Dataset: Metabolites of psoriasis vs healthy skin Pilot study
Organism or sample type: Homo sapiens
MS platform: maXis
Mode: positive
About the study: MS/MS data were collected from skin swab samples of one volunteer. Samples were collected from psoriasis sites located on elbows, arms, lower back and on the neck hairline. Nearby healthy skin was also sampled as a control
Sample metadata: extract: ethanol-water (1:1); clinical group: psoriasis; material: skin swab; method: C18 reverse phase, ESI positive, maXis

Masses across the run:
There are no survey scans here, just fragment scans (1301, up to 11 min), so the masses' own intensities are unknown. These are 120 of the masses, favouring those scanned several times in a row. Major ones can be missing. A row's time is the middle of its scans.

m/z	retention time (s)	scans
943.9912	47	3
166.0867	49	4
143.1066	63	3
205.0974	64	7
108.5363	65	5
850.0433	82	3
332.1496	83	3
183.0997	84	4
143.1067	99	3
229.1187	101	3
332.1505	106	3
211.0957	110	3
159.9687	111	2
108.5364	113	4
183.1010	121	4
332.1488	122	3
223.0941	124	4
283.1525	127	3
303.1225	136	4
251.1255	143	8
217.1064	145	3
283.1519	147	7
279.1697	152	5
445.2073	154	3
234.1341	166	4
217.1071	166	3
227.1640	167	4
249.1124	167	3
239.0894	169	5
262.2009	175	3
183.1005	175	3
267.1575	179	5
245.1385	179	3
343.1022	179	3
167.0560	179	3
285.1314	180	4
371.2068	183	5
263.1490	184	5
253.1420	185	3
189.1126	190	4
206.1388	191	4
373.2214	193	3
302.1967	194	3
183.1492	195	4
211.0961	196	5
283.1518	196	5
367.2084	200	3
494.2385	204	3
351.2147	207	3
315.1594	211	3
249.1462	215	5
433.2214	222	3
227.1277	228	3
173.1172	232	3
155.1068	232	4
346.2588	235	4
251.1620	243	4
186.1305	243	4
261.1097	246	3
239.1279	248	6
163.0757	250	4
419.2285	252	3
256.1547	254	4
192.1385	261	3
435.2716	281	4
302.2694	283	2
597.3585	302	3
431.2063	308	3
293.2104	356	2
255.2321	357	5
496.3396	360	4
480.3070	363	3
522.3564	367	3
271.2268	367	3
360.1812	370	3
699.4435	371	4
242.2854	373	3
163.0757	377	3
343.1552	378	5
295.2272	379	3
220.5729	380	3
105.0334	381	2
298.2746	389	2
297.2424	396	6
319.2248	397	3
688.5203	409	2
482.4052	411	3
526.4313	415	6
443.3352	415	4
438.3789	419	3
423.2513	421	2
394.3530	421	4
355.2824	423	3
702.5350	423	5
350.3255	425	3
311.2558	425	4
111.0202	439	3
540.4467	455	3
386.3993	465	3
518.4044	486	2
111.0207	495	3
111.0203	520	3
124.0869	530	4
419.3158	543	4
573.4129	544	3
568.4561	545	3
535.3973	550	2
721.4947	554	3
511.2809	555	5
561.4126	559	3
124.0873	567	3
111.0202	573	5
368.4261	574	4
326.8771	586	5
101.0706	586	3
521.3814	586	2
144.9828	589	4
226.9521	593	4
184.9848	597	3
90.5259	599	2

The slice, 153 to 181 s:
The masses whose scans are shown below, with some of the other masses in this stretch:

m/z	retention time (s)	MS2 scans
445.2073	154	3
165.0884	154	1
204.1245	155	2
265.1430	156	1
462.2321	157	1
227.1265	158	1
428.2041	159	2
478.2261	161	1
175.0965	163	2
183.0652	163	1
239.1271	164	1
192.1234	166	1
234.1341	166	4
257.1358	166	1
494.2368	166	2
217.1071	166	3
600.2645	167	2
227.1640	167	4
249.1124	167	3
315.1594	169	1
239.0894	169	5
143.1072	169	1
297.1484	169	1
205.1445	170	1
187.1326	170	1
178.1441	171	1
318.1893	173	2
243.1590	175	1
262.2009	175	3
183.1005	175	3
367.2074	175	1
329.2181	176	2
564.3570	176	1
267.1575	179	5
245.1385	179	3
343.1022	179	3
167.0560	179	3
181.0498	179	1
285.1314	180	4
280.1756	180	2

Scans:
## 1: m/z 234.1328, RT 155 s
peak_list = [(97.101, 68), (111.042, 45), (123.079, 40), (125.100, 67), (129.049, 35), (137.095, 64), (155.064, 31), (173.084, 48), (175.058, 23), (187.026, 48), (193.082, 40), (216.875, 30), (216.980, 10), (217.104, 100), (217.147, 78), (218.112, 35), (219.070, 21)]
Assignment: Ion formula probably C10H20NO5+. This scan alone may not settle the call. Some main peaks are unassigned, so the spectrum may be mixed.

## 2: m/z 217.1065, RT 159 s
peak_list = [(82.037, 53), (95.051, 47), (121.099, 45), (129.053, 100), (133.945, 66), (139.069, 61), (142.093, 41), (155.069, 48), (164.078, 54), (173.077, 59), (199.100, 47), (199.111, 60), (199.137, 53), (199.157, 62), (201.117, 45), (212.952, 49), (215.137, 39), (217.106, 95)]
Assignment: Ion formula probably C10H17O5+. This scan alone may not settle the call. Some main peaks are unassigned, so the spectrum may be mixed.

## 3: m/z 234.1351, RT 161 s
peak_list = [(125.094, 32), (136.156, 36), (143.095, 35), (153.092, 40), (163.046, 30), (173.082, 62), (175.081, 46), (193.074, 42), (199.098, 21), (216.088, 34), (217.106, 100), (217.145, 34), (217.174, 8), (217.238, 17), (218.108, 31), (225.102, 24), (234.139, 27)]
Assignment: Ion formula probably C10H20NO5+. This scan alone may not settle the call.

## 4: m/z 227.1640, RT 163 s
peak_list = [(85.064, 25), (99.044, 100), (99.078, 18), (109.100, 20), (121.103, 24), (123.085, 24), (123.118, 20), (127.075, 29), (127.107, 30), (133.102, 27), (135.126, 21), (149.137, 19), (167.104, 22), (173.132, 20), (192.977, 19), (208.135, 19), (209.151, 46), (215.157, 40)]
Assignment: Ion formula probably C13H23O3+.

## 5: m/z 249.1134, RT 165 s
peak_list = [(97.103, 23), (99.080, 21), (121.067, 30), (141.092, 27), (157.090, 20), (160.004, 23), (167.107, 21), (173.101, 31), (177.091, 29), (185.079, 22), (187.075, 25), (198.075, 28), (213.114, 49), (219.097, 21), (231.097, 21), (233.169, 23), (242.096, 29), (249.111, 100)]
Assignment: Ion formula probably C14H17O4+. This scan alone may not settle the call. Some main peaks are unassigned, so the spectrum may be mixed.

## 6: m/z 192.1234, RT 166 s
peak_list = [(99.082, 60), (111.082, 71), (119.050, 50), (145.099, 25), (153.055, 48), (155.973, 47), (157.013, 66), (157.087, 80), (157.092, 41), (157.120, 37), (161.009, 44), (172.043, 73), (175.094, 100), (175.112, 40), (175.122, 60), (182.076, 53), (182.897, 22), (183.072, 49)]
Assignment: Ion formula probably C8H18NO4+. Some main peaks are unassigned, so the spectrum may be mixed.

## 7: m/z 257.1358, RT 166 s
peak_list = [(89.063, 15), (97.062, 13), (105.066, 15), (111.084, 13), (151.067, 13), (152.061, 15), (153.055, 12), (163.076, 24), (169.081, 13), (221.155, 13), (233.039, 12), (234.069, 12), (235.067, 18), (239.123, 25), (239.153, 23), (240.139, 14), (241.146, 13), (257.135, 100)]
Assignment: By mass alone: 105.066 C3H9N2O2+. No confident formula. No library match.

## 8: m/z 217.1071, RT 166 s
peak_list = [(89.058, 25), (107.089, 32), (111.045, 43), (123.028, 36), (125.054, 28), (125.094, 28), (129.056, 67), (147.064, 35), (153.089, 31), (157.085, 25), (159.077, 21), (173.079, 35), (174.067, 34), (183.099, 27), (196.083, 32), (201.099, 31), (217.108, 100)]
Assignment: Ion formula probably C10H17O5+. This scan alone may not settle the call.

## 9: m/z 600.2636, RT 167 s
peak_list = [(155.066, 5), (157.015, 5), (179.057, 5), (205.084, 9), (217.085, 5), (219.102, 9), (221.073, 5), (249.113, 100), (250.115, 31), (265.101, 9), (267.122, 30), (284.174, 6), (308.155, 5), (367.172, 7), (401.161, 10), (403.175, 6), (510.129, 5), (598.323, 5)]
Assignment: Ion formula probably C28H42NO13+.

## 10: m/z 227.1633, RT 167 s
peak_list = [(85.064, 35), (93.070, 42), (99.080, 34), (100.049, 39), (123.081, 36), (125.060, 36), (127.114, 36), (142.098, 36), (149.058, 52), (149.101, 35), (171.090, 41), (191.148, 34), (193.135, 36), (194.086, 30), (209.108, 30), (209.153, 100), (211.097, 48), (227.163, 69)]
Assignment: Composition C13H23O3+; not identified further. This scan alone may not settle the call. Some main peaks are unassigned, so the spectrum may be mixed.

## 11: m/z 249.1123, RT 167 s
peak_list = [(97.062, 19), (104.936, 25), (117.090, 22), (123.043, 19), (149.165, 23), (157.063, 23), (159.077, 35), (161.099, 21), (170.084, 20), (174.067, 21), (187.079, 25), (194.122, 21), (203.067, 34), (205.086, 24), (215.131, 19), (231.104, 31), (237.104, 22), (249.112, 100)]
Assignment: Ion formula probably C14H17O4+. Possibly formed in the source. Some main peaks are unassigned, so the spectrum may be mixed.

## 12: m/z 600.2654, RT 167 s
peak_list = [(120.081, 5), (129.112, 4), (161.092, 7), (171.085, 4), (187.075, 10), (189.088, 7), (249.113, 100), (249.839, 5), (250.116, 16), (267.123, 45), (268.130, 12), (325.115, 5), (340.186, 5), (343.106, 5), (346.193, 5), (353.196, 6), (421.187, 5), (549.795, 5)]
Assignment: [M+NH4]+ of C28H38O13; a weak lead is Lyoniresinol 9'-glucoside, COc1cc(C2c3c(cc(OC)c(O)c3OC)CC(CO)C2COC2OC(CO)C(O)C(O)C2O)cc(OC)c1O or something close to it.
Assigned peaks: 421.187 C22H29O8+ (C6H13NO5 lost); 353.196 C19H29O6+; 268.130 C14H20O5+•; 267.123 C14H19O5+; 249.113 C14H17O4+; 187.075 C12H11O2+

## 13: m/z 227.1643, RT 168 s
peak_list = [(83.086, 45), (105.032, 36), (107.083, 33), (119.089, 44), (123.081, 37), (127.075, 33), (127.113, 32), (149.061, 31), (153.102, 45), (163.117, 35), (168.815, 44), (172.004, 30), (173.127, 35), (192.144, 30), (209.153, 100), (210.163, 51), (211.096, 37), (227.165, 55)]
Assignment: Composition C13H23O3+; not identified further. Some main peaks are unassigned, so the spectrum may be mixed.

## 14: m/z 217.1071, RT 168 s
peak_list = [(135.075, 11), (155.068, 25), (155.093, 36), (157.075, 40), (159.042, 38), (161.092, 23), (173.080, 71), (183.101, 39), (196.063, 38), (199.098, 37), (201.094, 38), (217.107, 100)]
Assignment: Composition C10H17O5+; not identified further. This scan alone may not settle the call.

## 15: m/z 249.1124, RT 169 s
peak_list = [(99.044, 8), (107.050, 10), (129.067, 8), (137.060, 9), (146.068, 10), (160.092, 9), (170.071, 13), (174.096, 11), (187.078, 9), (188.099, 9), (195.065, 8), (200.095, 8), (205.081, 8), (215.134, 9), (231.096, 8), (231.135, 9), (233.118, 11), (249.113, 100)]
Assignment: Ion formula probably C14H17O4+. Possibly formed in the source.

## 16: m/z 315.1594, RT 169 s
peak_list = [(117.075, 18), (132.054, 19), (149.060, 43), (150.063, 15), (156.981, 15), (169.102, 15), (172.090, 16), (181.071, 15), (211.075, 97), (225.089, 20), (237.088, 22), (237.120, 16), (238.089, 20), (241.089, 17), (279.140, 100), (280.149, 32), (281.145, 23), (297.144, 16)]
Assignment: Ion formula probably C19H23O4+. Some main peaks are unassigned, so the spectrum may be mixed.

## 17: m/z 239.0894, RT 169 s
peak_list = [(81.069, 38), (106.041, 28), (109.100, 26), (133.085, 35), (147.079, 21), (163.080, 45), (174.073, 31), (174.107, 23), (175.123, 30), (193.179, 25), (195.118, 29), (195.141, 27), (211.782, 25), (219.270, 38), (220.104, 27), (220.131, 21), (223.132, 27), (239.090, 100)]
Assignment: Composition C10H16NaO5+; not identified further. This ion alone may not settle the call.

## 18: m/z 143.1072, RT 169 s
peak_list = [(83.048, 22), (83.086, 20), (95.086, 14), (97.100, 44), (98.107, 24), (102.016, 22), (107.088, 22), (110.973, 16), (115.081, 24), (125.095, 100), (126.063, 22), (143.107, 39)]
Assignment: Composition C8H15O2+; not identified further. This scan alone may not settle the call.

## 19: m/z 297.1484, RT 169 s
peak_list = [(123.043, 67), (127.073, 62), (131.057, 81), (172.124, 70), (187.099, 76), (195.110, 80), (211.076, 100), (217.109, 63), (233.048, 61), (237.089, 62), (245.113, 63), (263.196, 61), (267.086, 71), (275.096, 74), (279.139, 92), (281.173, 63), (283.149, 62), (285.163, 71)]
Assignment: Ion formula probably C19H21O3+. Some main peaks are unassigned, so the spectrum may be mixed.

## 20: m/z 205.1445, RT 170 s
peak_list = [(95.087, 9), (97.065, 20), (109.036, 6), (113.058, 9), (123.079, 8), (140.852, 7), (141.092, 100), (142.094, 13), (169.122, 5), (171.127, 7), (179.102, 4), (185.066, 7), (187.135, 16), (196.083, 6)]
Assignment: Ion C10H21O4+, likely [M+H]+ of C10H20O4; structure open. This scan alone may not settle the call.
Assigned peaks: 169.122 C10H17O2+ (2 H2O lost); 141.092 C8H13O2+; 97.065 C6H9O+

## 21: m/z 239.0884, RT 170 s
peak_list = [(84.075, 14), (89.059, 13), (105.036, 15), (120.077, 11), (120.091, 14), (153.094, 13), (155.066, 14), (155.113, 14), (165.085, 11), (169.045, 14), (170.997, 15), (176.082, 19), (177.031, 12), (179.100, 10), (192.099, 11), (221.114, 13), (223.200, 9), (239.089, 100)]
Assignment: Ion formula probably C10H16NaO5+. This ion alone may not settle the call.

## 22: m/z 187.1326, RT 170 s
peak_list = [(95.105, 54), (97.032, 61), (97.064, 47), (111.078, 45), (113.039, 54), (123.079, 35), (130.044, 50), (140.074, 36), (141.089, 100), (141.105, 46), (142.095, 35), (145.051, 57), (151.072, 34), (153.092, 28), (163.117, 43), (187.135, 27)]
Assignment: Ion formula probably C10H19O3+. This ion alone may not settle the call. Some main peaks are unassigned, so the spectrum may be mixed.

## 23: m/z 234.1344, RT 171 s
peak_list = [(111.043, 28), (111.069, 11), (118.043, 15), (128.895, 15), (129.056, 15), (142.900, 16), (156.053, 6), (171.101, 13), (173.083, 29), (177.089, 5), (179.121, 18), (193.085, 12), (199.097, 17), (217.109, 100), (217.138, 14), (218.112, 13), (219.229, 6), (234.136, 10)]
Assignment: Ion formula probably C10H20NO5+.

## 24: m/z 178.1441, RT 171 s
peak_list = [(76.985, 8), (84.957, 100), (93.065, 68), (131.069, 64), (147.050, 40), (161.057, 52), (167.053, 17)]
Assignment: Ion formula probably C8H20NO3+. This ion alone may not settle the call. Some main peaks are unassigned, so the spectrum may be mixed.

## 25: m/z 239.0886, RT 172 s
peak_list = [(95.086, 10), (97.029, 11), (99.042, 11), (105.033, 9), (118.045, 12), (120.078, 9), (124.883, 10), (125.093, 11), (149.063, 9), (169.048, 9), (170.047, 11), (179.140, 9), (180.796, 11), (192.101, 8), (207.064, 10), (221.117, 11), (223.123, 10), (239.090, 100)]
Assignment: Ion formula probably C10H16NaO5+. This ion alone may not settle the call.

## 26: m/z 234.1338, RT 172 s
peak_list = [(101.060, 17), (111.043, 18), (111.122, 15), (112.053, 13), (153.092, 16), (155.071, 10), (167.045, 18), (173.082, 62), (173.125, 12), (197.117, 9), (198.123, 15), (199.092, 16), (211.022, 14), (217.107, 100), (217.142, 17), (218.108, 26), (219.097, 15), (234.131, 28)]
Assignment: Composition C10H20NO5+; not identified further.

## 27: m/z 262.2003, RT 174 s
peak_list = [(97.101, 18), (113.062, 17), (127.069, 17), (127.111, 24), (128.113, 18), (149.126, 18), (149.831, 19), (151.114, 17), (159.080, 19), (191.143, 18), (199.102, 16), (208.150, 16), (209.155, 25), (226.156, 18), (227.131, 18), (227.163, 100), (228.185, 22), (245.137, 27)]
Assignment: Composition C13H28NO4+; not identified further. This scan alone may not settle the call. Some main peaks are unassigned, so the spectrum may be mixed.

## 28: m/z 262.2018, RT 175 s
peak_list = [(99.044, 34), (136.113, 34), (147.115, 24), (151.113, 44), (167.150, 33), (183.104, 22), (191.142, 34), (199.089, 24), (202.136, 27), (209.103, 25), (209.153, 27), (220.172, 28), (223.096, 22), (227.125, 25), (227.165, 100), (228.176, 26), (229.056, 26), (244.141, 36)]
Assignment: Ion formula probably C13H28NO4+. Some main peaks are unassigned, so the spectrum may be mixed.

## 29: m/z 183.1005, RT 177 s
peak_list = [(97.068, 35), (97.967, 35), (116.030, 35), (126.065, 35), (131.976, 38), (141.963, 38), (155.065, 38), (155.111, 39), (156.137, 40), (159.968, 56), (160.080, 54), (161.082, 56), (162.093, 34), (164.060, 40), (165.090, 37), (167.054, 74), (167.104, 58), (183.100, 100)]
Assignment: Precursor loses H2O to 165.090. No confident formula. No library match.

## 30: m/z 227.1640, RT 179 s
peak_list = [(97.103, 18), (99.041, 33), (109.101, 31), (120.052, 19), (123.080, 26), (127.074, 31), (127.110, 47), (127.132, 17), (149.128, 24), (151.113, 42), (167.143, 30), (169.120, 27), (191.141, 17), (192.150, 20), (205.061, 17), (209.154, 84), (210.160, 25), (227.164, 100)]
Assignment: Composition C13H23O3+; not identified further.

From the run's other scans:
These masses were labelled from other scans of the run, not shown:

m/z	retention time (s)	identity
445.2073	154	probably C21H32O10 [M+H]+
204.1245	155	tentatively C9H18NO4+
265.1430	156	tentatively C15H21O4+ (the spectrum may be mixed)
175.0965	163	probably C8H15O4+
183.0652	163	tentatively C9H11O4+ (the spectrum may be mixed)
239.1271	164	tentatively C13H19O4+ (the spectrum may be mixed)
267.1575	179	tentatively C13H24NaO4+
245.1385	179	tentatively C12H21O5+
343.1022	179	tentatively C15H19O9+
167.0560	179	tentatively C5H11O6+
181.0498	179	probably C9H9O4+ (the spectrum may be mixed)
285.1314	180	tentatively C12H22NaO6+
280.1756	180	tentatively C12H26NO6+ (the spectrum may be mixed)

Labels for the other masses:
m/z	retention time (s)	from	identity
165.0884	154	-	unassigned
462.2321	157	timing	probably [M+NH4]+ of the molecule that gives 445.2073 (C21H32O10)
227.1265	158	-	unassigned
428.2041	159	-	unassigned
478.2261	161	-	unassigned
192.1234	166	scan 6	tentatively C8H18NO4+ (the spectrum may be mixed)
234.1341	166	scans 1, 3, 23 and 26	tentatively C10H20NO5+ (the spectrum may be mixed)
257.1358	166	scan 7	unassigned
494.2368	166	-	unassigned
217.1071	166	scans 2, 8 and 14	tentatively C10H17O5+ (the spectrum may be mixed)
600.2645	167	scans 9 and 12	tentatively Lyoniresinol 9'-glucoside or an isomer, C28H38O13 [M+NH4]+
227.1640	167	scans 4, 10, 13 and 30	tentatively C13H23O3+
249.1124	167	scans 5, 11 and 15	tentatively C14H17O4+ (the spectrum may be mixed)
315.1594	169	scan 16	tentatively C19H23O4+ (the spectrum may be mixed)
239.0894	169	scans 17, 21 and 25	probably C10H16NaO5+
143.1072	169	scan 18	probably C8H15O2+
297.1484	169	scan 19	tentatively C19H21O3+ (the spectrum may be mixed)
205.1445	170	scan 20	probably C10H20O4 [M+H]+
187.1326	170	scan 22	tentatively C10H19O3+ (the spectrum may be mixed)
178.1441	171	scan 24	tentatively C8H20NO3+ (the spectrum may be mixed)
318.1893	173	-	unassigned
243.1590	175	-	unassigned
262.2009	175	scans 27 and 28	probably C13H28NO4+ (the spectrum may be mixed)
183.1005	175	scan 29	unassigned
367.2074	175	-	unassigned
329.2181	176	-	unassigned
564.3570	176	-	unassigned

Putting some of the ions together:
- At 154 s, 2 masses probably come from one molecule, C21H32O10: 445.2073 [M+H]+ and 462.2321 [M+NH4]+.